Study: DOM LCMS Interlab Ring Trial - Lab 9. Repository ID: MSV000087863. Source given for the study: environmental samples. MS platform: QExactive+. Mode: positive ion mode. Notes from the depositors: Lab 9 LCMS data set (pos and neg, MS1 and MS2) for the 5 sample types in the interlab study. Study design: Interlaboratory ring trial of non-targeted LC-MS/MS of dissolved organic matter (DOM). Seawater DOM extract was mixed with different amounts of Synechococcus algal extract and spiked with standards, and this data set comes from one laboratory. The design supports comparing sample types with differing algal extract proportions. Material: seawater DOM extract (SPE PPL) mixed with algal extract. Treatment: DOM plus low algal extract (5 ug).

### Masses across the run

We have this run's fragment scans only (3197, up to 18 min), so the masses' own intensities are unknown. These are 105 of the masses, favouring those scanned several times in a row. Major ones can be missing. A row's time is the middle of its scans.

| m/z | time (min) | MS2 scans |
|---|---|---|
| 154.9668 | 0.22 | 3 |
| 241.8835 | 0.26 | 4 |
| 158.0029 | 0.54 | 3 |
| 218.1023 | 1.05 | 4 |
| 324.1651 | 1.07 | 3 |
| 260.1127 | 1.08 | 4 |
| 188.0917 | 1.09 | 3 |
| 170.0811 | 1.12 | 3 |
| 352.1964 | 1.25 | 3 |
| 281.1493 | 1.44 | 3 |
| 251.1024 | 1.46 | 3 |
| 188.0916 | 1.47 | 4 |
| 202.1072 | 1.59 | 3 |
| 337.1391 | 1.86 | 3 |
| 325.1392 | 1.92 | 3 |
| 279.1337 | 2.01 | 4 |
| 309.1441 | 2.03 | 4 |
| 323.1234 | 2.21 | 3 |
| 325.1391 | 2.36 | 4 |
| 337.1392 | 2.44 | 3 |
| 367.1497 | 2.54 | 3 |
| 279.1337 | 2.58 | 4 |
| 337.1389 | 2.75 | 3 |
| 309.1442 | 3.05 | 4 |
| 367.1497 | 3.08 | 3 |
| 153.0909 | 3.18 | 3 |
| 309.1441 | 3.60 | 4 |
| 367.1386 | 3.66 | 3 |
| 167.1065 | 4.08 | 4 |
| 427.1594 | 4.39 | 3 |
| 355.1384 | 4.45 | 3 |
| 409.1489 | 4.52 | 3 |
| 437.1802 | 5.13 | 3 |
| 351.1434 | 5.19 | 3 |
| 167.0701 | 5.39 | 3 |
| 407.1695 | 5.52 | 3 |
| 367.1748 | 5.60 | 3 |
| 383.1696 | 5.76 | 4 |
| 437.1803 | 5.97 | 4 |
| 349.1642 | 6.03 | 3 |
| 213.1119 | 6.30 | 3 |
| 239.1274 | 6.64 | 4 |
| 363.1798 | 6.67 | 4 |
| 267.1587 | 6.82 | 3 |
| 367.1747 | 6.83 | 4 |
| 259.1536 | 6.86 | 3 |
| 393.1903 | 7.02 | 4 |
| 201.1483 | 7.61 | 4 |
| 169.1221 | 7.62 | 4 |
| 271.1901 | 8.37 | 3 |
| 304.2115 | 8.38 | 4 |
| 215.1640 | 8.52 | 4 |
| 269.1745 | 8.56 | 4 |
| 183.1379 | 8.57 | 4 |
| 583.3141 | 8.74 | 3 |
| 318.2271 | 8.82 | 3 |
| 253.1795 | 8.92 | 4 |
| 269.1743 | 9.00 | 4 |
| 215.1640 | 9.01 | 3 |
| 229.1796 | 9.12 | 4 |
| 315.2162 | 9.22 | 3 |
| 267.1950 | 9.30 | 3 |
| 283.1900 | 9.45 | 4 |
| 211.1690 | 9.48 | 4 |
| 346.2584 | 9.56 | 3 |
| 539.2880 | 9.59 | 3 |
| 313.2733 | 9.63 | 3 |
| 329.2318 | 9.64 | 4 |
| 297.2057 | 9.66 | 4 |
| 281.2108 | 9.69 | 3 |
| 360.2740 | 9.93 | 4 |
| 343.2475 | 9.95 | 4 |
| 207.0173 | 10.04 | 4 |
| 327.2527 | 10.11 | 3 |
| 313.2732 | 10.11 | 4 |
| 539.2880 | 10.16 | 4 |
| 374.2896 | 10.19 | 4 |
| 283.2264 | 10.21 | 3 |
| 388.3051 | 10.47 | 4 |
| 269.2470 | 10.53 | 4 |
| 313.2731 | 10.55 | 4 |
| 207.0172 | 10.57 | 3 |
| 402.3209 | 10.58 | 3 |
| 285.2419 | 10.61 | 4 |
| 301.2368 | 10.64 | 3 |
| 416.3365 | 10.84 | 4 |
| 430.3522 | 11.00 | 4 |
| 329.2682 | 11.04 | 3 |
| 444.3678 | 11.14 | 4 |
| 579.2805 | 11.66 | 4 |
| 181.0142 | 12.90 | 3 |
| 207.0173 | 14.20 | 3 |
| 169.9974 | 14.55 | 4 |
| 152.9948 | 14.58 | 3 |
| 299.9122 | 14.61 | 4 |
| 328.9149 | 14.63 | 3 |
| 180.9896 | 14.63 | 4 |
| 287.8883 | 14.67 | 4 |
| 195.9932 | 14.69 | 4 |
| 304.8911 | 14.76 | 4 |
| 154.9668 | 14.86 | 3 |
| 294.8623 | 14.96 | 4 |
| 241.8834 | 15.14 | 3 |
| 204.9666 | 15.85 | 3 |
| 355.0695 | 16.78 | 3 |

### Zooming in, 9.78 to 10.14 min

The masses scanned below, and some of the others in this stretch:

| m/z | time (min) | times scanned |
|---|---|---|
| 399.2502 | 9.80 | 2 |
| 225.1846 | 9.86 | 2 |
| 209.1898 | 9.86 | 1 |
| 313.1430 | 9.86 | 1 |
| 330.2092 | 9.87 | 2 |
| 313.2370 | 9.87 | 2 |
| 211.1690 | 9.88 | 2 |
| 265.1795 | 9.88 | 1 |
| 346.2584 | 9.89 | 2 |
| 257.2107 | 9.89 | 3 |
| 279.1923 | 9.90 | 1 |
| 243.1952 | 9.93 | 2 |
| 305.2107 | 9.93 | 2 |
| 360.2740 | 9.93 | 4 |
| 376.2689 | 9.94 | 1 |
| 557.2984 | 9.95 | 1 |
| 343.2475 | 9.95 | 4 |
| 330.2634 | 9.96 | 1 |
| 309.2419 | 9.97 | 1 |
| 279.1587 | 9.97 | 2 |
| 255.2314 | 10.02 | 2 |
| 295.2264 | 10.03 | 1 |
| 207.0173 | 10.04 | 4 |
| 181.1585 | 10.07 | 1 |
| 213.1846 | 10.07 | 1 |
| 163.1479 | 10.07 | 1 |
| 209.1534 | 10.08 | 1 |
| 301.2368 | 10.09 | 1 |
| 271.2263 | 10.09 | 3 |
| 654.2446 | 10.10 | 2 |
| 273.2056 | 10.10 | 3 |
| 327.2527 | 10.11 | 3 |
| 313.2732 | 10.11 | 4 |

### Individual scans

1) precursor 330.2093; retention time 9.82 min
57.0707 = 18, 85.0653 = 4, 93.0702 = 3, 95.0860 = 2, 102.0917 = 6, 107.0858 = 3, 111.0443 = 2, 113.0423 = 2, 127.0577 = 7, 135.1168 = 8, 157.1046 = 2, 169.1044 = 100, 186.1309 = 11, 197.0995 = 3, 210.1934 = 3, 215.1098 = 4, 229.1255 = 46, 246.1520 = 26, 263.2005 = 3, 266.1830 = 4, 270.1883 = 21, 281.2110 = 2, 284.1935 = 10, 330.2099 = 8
Ion C17H32NO3S+, likely [M+H]+ of C17H31NO3S; structure open. Likely class: Carboxylic acids and derivatives.
Peak formulas, by exact mass: 330.2099 C17H32NO3S+ (precursor); 270.1883 C15H28NOS+ (loss of C2H4O2); 246.1520 C12H24NO2S+ (loss of C5H8O); 229.1255 C12H21O2S+; 215.1098 C11H19O2S+; 186.1309 C10H20NS+; 169.1044 C10H17S+; 135.1168 C10H15+; 127.0577 C7H11S+; 102.0917 C5H12NO+; 85.0653 C5H9O+; 57.0707 C4H9+

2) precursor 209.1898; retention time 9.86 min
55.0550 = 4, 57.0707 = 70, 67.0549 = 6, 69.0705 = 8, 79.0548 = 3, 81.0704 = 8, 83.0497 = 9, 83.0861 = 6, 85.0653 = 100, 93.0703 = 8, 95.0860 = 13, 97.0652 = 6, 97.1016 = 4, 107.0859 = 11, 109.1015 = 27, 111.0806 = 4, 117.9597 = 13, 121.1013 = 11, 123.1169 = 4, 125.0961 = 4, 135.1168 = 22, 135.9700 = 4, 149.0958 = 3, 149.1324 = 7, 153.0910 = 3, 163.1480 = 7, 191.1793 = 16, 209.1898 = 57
Composition C14H25O+; not identified further.
Peak formulas, by exact mass: 209.1898 C14H25O+ (precursor); 191.1793 C14H23+ (loss of H2O); 163.1480 C12H19+ (loss of C2H6O); 149.1324 C11H17+ (loss of C3H8O); 135.1168 C10H15+ (loss of C4H10O); 123.1169 C9H15+ (loss of C5H10O); 121.1013 C9H13+ (loss of C5H12O); 111.0806 C7H11O+ (loss of C7H14); 109.1015 C8H13+; 107.0859 C8H11+; 97.0652 C6H9O+; 95.0860 C7H11+; 93.0703 C7H9+; 85.0653 C5H9O+; 83.0861 C6H11+; 83.0497 C5H7O+; 81.0704 C6H9+; 69.0705 C5H9+; 67.0549 C5H7+; 57.0707 C4H9+

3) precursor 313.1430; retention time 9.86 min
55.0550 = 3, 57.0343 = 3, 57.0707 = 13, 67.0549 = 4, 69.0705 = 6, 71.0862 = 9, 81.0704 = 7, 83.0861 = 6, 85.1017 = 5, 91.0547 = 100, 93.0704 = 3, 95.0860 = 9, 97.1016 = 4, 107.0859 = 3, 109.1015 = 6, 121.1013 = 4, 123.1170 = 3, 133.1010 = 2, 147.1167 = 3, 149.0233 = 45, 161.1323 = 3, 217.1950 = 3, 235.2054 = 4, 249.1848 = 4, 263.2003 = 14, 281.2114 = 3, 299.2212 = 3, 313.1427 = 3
[M+H]+ of C19H20O4; a weak lead is Benzyl butyl phthalate, CCCCOC(=O)c1ccccc1C(=O)OCc1ccccc1 or something close to it.
Peak formulas, by exact mass: 313.1427 C19H21O4+ (precursor); 149.0233 C8H5O3+; 109.1015 C8H13+; 97.1016 C7H13+; 95.0860 C7H11+; 91.0547 C7H7+; 85.1017 C6H13+; 83.0861 C6H11+; 81.0704 C6H9+; 71.0862 C5H11+; 69.0705 C5H9+; 57.0707 C4H9+
Chance of each structure for C19H20O4 [M+H]+: Benzyl butyl phthalate, CCCCOC(=O)c1ccccc1C(=O)OCc1ccccc1: 0.12; other: 0.88

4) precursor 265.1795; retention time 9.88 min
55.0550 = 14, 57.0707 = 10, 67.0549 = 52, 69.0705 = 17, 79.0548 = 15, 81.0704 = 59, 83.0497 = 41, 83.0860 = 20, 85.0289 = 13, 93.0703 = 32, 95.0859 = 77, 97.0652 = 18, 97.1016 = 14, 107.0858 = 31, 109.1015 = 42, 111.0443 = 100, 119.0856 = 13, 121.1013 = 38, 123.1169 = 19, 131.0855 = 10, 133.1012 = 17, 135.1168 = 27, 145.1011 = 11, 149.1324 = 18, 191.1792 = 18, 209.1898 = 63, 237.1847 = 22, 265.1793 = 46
Composition C16H25O3+; not identified further.
Peak formulas, by exact mass: 265.1793 C16H25O3+ (precursor); 237.1847 C15H25O2+ (loss of CO); 209.1898 C14H25O+ (loss of C2O2); 191.1792 C14H23+ (loss of C2H2O3); 149.1324 C11H17+; 145.1011 C11H13+; 135.1168 C10H15+; 133.1012 C10H13+; 131.0855 C10H11+; 123.1169 C9H15+; 121.1013 C9H13+; 119.0856 C9H11+; 111.0443 C6H7O2+; 109.1015 C8H13+; 107.0858 C8H11+; 97.1016 C7H13+; 97.0652 C6H9O+; 95.0859 C7H11+; 93.0703 C7H9+; 85.0289 C4H5O2+; 83.0860 C6H11+; 83.0497 C5H7O+; 81.0704 C6H9+; 79.0548 C6H7+; 69.0705 C5H9+; 67.0549 C5H7+; 57.0707 C4H9+; 55.0550 C4H7+

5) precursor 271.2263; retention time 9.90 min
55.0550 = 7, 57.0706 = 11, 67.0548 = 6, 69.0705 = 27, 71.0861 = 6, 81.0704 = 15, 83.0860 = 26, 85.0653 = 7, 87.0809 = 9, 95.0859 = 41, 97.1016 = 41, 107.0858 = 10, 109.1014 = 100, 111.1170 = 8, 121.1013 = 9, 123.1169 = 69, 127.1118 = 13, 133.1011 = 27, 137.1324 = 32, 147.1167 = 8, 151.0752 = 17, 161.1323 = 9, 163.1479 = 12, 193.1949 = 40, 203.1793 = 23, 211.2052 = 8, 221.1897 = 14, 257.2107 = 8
Ion C16H31O3+, likely [M+H]+ of C16H30O3; structure open.
Peak formulas, by exact mass: 221.1897 C15H25O+; 211.2052 C14H27O+ (loss of C2H4O2); 203.1793 C15H23+; 193.1949 C14H25+ (loss of C2H6O3); 147.1167 C11H15+; 137.1324 C10H17+; 133.1011 C10H13+; 127.1118 C8H15O+; 123.1169 C9H15+; 121.1013 C9H13+; 111.1170 C8H15+; 109.1014 C8H13+; 107.0858 C8H11+; 97.1016 C7H13+; 95.0859 C7H11+; 87.0809 C5H11O+; 85.0653 C5H9O+; 83.0860 C6H11+; 81.0704 C6H9+; 71.0861 C5H11+; 69.0705 C5H9+; 67.0548 C5H7+; 57.0706 C4H9+; 55.0550 C4H7+

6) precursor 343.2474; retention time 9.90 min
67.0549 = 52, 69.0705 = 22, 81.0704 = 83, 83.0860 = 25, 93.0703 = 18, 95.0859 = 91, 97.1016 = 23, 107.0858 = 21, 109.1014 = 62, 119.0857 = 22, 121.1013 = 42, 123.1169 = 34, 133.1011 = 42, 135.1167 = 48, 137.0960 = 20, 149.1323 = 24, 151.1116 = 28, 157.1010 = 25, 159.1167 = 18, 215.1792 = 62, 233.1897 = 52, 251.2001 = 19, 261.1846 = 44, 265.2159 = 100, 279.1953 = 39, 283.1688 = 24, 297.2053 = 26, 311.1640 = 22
Ion C19H35O5+, likely [M+H]+ of C19H34O5; structure open. Likely class: Fatty Acyls.
Peak formulas, by exact mass: 279.1953 C17H27O3+; 265.2159 C17H29O2+ (loss of C2H6O3); 261.1846 C17H25O2+; 233.1897 C16H25O+; 215.1792 C16H23+; 159.1167 C12H15+; 157.1010 C12H13+; 151.1116 C10H15O+; 149.1323 C11H17+; 137.0960 C9H13O+; 135.1167 C10H15+; 133.1011 C10H13+; 123.1169 C9H15+; 121.1013 C9H13+; 119.0857 C9H11+; 109.1014 C8H13+; 107.0858 C8H11+; 97.1016 C7H13+; 95.0859 C7H11+; 93.0703 C7H9+; 83.0860 C6H11+; 81.0704 C6H9+; 69.0705 C5H9+; 67.0549 C5H7+

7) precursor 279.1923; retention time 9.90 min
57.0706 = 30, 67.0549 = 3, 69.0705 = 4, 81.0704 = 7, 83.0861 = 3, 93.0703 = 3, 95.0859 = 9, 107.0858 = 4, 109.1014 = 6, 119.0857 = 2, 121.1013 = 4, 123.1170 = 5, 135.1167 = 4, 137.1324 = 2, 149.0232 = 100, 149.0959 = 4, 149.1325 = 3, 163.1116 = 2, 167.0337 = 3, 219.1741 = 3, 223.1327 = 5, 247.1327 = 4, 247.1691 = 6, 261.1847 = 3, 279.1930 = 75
Small ions: 123.1170 C9H15+, 109.1014 C8H13+, 95.0859 C7H11+, 81.0704 C6H9+.

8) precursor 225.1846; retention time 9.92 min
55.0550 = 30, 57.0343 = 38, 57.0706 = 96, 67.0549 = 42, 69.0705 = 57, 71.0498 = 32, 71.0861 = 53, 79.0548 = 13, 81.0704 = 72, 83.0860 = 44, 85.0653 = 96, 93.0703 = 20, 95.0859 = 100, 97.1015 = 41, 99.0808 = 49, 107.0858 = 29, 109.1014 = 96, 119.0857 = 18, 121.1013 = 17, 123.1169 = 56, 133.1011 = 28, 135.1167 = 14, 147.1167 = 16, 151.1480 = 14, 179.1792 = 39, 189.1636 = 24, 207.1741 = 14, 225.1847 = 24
Composition C14H25O2+; not identified further.
Peak formulas, by exact mass: 225.1847 C14H25O2+ (precursor); 207.1741 C14H23O+ (loss of H2O); 189.1636 C14H21+ (loss of 2 H2O); 179.1792 C13H23+ (loss of CH2O2); 151.1480 C11H19+ (loss of C3H6O2); 147.1167 C11H15+; 135.1167 C10H15+ (loss of C4H10O2); 123.1169 C9H15+; 121.1013 C9H13+; 119.0857 C9H11+; 109.1014 C8H13+; 107.0858 C8H11+; 99.0808 C6H11O+; 97.1015 C7H13+; 95.0859 C7H11+; 93.0703 C7H9+; 85.0653 C5H9O+; 83.0860 C6H11+; 81.0704 C6H9+; 79.0548 C6H7+; 71.0861 C5H11+; 71.0498 C4H7O+; 69.0705 C5H9+; 67.0549 C5H7+; 57.0706 C4H9+; 57.0343 C3H5O+; 55.0550 C4H7+

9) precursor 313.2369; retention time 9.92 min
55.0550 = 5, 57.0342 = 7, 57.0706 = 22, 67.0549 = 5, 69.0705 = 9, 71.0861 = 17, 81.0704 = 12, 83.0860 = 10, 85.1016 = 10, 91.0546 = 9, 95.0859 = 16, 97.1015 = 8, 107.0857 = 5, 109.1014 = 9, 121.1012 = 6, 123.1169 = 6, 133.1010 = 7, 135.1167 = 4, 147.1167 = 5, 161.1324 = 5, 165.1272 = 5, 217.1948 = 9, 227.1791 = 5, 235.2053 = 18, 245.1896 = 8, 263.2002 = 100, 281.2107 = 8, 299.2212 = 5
Ion C18H33O4+, likely [M+H]+ of C18H32O4; structure open.

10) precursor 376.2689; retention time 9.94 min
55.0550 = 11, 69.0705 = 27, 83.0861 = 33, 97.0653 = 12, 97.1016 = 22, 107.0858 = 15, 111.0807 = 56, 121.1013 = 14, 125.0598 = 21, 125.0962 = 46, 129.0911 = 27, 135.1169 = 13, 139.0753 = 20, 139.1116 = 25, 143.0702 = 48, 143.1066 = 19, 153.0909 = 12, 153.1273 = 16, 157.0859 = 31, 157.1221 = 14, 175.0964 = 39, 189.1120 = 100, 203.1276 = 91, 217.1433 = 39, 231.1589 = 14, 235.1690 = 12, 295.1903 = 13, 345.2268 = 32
Ion C19H38NO6+, likely [M+NH4]+ of C19H34O6; structure open.
Peak formulas, by exact mass: 295.1903 C17H27O4+; 231.1589 C12H23O4+; 217.1433 C11H21O4+; 203.1276 C10H19O4+; 189.1120 C9H17O4+; 175.0964 C8H15O4+; 157.1221 C9H17O2+; 157.0859 C8H13O3+; 153.1273 C10H17O+; 153.0909 C9H13O2+; 143.1066 C8H15O2+; 143.0702 C7H11O3+; 139.1116 C9H15O+; 139.0753 C8H11O2+; 135.1169 C10H15+; 129.0911 C7H13O2+; 125.0962 C8H13O+; 125.0598 C7H9O2+; 121.1013 C9H13+; 111.0807 C7H11O+; 107.0858 C8H11+; 97.1016 C7H13+; 97.0653 C6H9O+; 83.0861 C6H11+; 69.0705 C5H9+; 55.0550 C4H7+

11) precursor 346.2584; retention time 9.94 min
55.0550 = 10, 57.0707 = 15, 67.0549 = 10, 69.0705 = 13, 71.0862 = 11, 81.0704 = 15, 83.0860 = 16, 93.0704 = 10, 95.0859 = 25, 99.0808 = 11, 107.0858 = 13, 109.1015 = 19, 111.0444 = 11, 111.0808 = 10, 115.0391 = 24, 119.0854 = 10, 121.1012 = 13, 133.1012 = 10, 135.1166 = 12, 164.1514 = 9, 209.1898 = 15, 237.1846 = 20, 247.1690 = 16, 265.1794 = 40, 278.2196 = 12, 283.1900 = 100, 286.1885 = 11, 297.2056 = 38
Ion C18H36NO5+, likely [M+NH4]+ of C18H32O5; structure open.
Peak formulas, by exact mass: 247.1690 C16H23O2+; 237.1846 C15H25O2+; 209.1898 C14H25O+; 135.1166 C10H15+; 133.1012 C10H13+; 121.1012 C9H13+; 119.0854 C9H11+; 115.0391 C5H7O3+; 111.0808 C7H11O+; 111.0444 C6H7O2+; 109.1015 C8H13+; 107.0858 C8H11+; 99.0808 C6H11O+; 95.0859 C7H11+; 93.0704 C7H9+; 83.0860 C6H11+; 81.0704 C6H9+; 71.0862 C5H11+; 69.0705 C5H9+; 67.0549 C5H7+; 57.0707 C4H9+; 55.0550 C4H7+

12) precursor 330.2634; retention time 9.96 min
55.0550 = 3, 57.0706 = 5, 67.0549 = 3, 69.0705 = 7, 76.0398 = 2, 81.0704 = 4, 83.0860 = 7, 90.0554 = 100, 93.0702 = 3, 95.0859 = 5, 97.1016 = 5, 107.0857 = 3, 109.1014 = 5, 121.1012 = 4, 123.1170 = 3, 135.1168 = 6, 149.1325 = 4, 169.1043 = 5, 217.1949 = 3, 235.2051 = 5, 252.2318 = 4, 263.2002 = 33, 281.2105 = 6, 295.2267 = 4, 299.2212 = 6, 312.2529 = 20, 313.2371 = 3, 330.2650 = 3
Composition C18H36NO4+; not identified further.
Peak formulas, by exact mass: 330.2650 C18H36NO4+ (precursor); 295.2267 C18H31O3+ (loss of H2O + NH3); 263.2002 C17H27O2+; 149.1325 C11H17+; 135.1168 C10H15+; 121.1012 C9H13+; 109.1014 C8H13+; 97.1016 C7H13+; 95.0859 C7H11+; 90.0554 C3H8NO2+; 83.0860 C6H11+; 69.0705 C5H9+; 57.0706 C4H9+

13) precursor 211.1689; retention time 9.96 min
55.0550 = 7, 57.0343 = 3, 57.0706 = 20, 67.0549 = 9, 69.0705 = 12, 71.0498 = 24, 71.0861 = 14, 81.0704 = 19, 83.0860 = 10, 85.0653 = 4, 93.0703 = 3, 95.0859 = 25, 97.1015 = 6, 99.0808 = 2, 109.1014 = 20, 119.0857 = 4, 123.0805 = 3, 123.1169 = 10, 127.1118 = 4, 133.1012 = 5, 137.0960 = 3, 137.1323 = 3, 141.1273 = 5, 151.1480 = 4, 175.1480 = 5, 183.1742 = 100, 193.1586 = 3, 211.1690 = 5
Composition C13H23O2+; not identified further.
Peak formulas, by exact mass: 211.1690 C13H23O2+ (precursor); 183.1742 C12H23O+ (loss of CO); 175.1480 C13H19+ (loss of 2 H2O); 151.1480 C11H19+ (loss of C2H4O2); 141.1273 C9H17O+ (loss of C4H6O); 133.1012 C10H13+; 123.1169 C9H15+ (loss of C4H8O2); 109.1014 C8H13+; 97.1015 C7H13+; 95.0859 C7H11+; 83.0860 C6H11+; 81.0704 C6H9+; 71.0861 C5H11+; 71.0498 C4H7O+; 69.0705 C5H9+; 67.0549 C5H7+; 57.0706 C4H9+; 55.0550 C4H7+

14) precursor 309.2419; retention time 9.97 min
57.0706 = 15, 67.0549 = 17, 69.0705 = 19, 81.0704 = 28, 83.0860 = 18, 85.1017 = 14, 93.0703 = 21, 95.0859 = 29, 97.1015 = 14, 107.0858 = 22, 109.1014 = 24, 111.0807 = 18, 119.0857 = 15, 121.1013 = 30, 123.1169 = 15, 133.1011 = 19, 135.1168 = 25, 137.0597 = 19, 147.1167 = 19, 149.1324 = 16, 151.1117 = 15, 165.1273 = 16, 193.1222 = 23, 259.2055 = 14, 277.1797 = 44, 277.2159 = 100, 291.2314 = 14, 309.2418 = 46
Composition C19H33O3+; not identified further.
Peak formulas, by exact mass: 309.2418 C19H33O3+ (precursor); 277.2159 C18H29O2+ (loss of CH4O); 259.2055 C18H27O+; 193.1222 C12H17O2+; 165.1273 C11H17O+; 151.1117 C10H15O+; 149.1324 C11H17+; 147.1167 C11H15+; 137.0597 C8H9O2+; 135.1168 C10H15+; 133.1011 C10H13+; 123.1169 C9H15+; 121.1013 C9H13+; 119.0857 C9H11+; 111.0807 C7H11O+; 109.1014 C8H13+; 107.0858 C8H11+; 97.1015 C7H13+; 95.0859 C7H11+; 93.0703 C7H9+; 85.1017 C6H13+; 83.0860 C6H11+; 81.0704 C6H9+; 69.0705 C5H9+; 67.0549 C5H7+; 57.0706 C4H9+

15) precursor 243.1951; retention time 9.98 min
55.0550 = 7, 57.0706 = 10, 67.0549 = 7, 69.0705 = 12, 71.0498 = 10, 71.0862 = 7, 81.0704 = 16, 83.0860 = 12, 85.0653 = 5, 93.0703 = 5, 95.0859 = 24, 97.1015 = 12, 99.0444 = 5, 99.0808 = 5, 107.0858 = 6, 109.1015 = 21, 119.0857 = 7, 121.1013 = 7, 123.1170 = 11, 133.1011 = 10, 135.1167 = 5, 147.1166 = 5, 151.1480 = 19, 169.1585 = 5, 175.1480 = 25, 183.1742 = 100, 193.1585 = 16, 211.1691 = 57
Ion C14H27O3+, likely [M+H]+ of C14H26O3; structure open.
Peak formulas, by exact mass: 211.1691 C13H23O2+ (loss of CH4O); 193.1585 C13H21O+; 183.1742 C12H23O+ (loss of C2H4O2); 175.1480 C13H19+; 169.1585 C11H21O+ (loss of C3H6O2); 151.1480 C11H19+ (loss of C3H8O3); 147.1166 C11H15+; 133.1011 C10H13+; 123.1170 C9H15+; 121.1013 C9H13+; 119.0857 C9H11+; 109.1015 C8H13+; 107.0858 C8H11+; 99.0808 C6H11O+; 99.0444 C5H7O2+; 97.1015 C7H13+; 95.0859 C7H11+; 93.0703 C7H9+; 85.0653 C5H9O+; 83.0860 C6H11+; 81.0704 C6H9+; 71.0862 C5H11+; 71.0498 C4H7O+; 69.0705 C5H9+; 67.0549 C5H7+; 57.0706 C4H9+; 55.0550 C4H7+

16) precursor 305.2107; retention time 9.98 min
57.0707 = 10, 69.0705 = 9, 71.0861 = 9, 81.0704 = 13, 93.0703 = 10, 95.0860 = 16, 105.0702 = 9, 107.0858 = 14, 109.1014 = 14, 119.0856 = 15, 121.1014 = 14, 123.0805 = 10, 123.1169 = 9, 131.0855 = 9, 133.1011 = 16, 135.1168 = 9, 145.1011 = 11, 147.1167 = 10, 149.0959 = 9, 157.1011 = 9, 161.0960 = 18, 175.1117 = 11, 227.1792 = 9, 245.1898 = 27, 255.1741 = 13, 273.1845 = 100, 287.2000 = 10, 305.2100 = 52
Composition C19H29O3+; not identified further.
Peak formulas, by exact mass: 305.2100 C19H29O3+ (precursor); 255.1741 C18H23O+; 245.1898 C17H25O+ (loss of C2H4O2); 227.1792 C17H23+ (loss of C2H6O3); 175.1117 C12H15O+; 161.0960 C11H13O+; 157.1011 C12H13+; 149.0959 C10H13O+; 147.1167 C11H15+; 145.1011 C11H13+; 135.1168 C10H15+; 133.1011 C10H13+; 131.0855 C10H11+; 123.1169 C9H15+; 123.0805 C8H11O+; 121.1014 C9H13+; 119.0856 C9H11+; 109.1014 C8H13+; 107.0858 C8H11+; 105.0702 C8H9+; 95.0860 C7H11+; 93.0703 C7H9+; 81.0704 C6H9+; 71.0861 C5H11+; 69.0705 C5H9+; 57.0707 C4H9+
Chance of each structure for C19H28O3 [M+H]+: CCC=CC=C1C(=O)C=CC1CCCCCCCC(=O)OC: 0.21; other: 0.79

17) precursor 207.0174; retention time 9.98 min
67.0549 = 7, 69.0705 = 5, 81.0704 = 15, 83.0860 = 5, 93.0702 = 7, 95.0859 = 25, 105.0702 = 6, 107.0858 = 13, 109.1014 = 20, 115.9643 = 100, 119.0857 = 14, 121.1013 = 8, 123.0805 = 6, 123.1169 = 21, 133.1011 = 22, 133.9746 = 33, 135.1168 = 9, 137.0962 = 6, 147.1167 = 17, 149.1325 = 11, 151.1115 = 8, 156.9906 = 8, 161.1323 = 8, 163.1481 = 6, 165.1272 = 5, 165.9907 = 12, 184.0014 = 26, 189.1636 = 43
Likely inorganic or metal-containing ion. This scan alone may not settle the call.

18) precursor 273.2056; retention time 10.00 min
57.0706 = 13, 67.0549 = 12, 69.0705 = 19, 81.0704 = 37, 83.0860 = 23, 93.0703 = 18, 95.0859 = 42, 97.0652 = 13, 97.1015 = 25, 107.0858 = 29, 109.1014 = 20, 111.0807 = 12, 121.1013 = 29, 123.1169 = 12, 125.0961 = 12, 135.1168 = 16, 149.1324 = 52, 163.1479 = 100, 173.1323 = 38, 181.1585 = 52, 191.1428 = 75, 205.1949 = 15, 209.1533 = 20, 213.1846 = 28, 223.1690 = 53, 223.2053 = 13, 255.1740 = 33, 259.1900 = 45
Ion C15H29O4+, likely [M+H]+ of C15H28O4; structure open. Likely class: Fatty Acyls.
Peak formulas, by exact mass: 259.1900 C14H27O4+ (loss of CH2); 223.1690 C14H23O2+; 213.1846 C13H25O2+ (loss of C2H4O2); 209.1533 C13H21O2+; 191.1428 C13H19O+; 181.1585 C12H21O+ (loss of C3H8O3); 173.1323 C13H17+; 163.1479 C12H19+; 149.1324 C11H17+; 135.1168 C10H15+; 125.0961 C8H13O+; 123.1169 C9H15+; 121.1013 C9H13+; 111.0807 C7H11O+; 109.1014 C8H13+; 107.0858 C8H11+; 97.1015 C7H13+; 97.0652 C6H9O+; 95.0859 C7H11+; 93.0703 C7H9+; 83.0860 C6H11+; 81.0704 C6H9+; 69.0705 C5H9+; 67.0549 C5H7+; 57.0706 C4H9+

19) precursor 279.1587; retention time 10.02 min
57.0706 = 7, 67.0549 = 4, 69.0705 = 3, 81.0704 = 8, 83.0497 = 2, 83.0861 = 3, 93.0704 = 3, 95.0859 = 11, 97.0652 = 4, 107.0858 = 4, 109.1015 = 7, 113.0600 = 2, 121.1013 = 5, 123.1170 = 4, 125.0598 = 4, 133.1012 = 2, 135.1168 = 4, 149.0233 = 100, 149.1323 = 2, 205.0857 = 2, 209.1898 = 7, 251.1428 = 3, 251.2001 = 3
Formula C16H22O4, ion [M+H]+. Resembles Dibutyl phthalate (CCCCOC(=O)c1ccccc1C(=O)OCCCC) but not peak for peak; possibly an isomer. (Benzenoids / Benzene and substituted derivatives).
Peak formulas, by exact mass: 149.0233 C8H5O3+; 135.1168 C10H15+; 133.1012 C10H13+; 123.1170 C9H15+; 121.1013 C9H13+; 109.1015 C8H13+; 95.0859 C7H11+; 93.0704 C7H9+; 81.0704 C6H9+; 69.0705 C5H9+; 67.0549 C5H7+

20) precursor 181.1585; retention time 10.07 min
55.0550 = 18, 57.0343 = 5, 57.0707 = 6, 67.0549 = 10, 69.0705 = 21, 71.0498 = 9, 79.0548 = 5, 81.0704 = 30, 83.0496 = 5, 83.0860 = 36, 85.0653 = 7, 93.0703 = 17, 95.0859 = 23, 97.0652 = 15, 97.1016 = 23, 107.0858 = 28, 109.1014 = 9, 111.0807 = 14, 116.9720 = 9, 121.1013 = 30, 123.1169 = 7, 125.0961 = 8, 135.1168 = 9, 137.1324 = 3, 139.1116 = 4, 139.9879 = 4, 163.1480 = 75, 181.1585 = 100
Ion C12H21O+, likely [M+H-H2O]+ of C12H22O2; structure open.
Peak formulas, by exact mass: 181.1585 C12H21O+ (precursor); 163.1480 C12H19+ (loss of H2O); 139.1116 C9H15O+ (loss of C3H6); 135.1168 C10H15+ (loss of C2H6O); 125.0961 C8H13O+ (loss of C4H8); 123.1169 C9H15+ (loss of C3H6O); 121.1013 C9H13+ (loss of C3H8O); 111.0807 C7H11O+ (loss of C5H10); 109.1014 C8H13+ (loss of C4H8O); 107.0858 C8H11+ (loss of C4H10O); 97.1016 C7H13+ (loss of C5H8O); 97.0652 C6H9O+ (loss of C6H12); 95.0859 C7H11+ (loss of C5H10O); 93.0703 C7H9+ (loss of C5H12O); 85.0653 C5H9O+ (loss of C7H12); 83.0860 C6H11+ (loss of C6H10O); 83.0496 C5H7O+ (loss of C7H14); 81.0704 C6H9+; 79.0548 C6H7+; 71.0498 C4H7O+; 69.0705 C5H9+; 67.0549 C5H7+; 57.0707 C4H9+; 57.0343 C3H5O+; 55.0550 C4H7+

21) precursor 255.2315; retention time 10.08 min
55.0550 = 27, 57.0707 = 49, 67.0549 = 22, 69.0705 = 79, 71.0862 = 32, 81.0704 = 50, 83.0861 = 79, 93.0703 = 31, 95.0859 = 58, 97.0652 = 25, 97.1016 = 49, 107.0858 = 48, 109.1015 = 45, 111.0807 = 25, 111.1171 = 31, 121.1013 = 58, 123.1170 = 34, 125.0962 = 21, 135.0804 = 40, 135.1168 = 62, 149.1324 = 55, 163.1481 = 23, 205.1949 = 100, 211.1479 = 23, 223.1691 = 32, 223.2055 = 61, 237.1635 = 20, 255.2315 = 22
Ion C16H31O2+, likely [M+H]+ of C16H30O2; structure open. Likely class: Fatty Acyls.
Peak formulas, by exact mass: 255.2315 C16H31O2+ (precursor); 223.2055 C15H27O+ (loss of CH4O); 205.1949 C15H25+; 135.1168 C10H15+; 125.0962 C8H13O+; 123.1170 C9H15+; 121.1013 C9H13+; 111.1171 C8H15+; 111.0807 C7H11O+; 109.1015 C8H13+; 107.0858 C8H11+; 97.1016 C7H13+; 97.0652 C6H9O+; 95.0859 C7H11+; 93.0703 C7H9+; 83.0861 C6H11+; 81.0704 C6H9+; 71.0862 C5H11+; 69.0705 C5H9+; 67.0549 C5H7+; 57.0707 C4H9+; 55.0550 C4H7+
Chance of each structure for C16H32O3 [M+H-H2O]+: methyl 10-hydroxypentadecanoate, CCCCCC(O)CCCCCCCCC(=O)OC: 0.06; methyl 8-hydroxypentadecanoate, CCCCCCCC(O)CCCCCCC(=O)OC: 0.05; methyl 7-hydroxypentadecanoate, CCCCCCCCC(O)CCCCCC(=O)OC: 0.05; methyl 9-hydroxypentadecanoate, CCCCCCC(O)CCCCCCCC(=O)OC: 0.05; other: 0.79

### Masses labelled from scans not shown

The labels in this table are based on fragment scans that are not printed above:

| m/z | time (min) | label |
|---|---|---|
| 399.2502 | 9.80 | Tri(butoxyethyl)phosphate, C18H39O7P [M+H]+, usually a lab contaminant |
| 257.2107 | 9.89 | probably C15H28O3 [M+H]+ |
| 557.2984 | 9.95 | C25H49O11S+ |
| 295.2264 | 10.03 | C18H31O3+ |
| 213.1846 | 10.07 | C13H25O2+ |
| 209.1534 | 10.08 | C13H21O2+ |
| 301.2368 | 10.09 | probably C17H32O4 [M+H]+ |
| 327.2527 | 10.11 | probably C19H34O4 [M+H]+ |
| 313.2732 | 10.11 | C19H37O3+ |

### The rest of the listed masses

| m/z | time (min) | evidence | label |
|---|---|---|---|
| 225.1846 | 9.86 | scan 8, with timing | probably [M+H-H2O]+ of the molecule that gives 243.1952 (C14H26O3) |
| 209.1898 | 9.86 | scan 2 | C14H25O+ |
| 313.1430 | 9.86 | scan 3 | tentatively Benzyl butyl phthalate or an isomer, C19H20O4 [M+H]+, usually a lab contaminant |
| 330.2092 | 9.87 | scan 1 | probably C17H31NO3S [M+H]+ |
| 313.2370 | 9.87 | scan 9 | probably C18H32O4 [M+H]+ |
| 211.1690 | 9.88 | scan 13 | C13H23O2+, in a PEG-type series, so probably a contaminant |
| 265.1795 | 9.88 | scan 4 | C16H25O3+ |
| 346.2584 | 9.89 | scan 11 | probably C18H32O5 [M+NH4]+ |
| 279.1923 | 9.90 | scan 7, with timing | probably [M+Na]+ of the molecule that gives 257.2107 (C15H28O3) |
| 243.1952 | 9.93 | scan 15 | probably C14H26O3 [M+H]+ |
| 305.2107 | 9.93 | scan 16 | C19H29O3+ |
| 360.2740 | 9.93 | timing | probably [M+NH4]+ of the molecule that gives 343.2475 (C19H34O5), in a PEG-type series, so probably a contaminant |
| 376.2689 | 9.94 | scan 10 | probably C19H34O6 [M+NH4]+ |
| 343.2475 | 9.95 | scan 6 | probably C19H34O5 [M+H]+, in a PEG-type series, so probably a contaminant |
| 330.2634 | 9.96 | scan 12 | C18H36NO4+ |
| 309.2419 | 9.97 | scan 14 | C19H33O3+ |
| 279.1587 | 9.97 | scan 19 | tentatively Dibutyl phthalate or an isomer, C16H22O4 [M+H]+, usually a lab contaminant |
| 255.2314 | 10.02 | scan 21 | probably C16H30O2 [M+H]+ |
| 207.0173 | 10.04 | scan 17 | probably an inorganic or metal-containing ion |
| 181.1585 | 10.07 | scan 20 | probably C12H22O2 [M+H-H2O]+ |
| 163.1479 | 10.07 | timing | probably [M+H-2H2O]+ of the molecule that gives 181.1585 (C12H22O2) |
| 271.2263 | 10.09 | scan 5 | probably C16H30O3 [M+H]+ |
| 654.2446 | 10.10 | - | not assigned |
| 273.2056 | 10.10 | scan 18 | probably C15H28O4 [M+H]+ |

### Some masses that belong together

- At 9.89 min, 2 masses probably come from one molecule, C15H28O3: 257.2107 [M+H]+ and 279.1923 [M+Na]+.
- At 9.93 min, 2 masses probably come from one molecule, C14H26O3: 243.1952 [M+H]+ and 225.1846 [M+H-H2O]+.
- At 9.95 min, 2 masses probably come from one molecule, C19H34O5, in a PEG-type series, so probably a contaminant: 343.2475 [M+H]+ and 360.2740 [M+NH4]+.
- At 10.07 min, 2 masses probably come from one molecule, C12H22O2: 181.1585 [M+H-H2O]+ and 163.1479 [M+H-2H2O]+.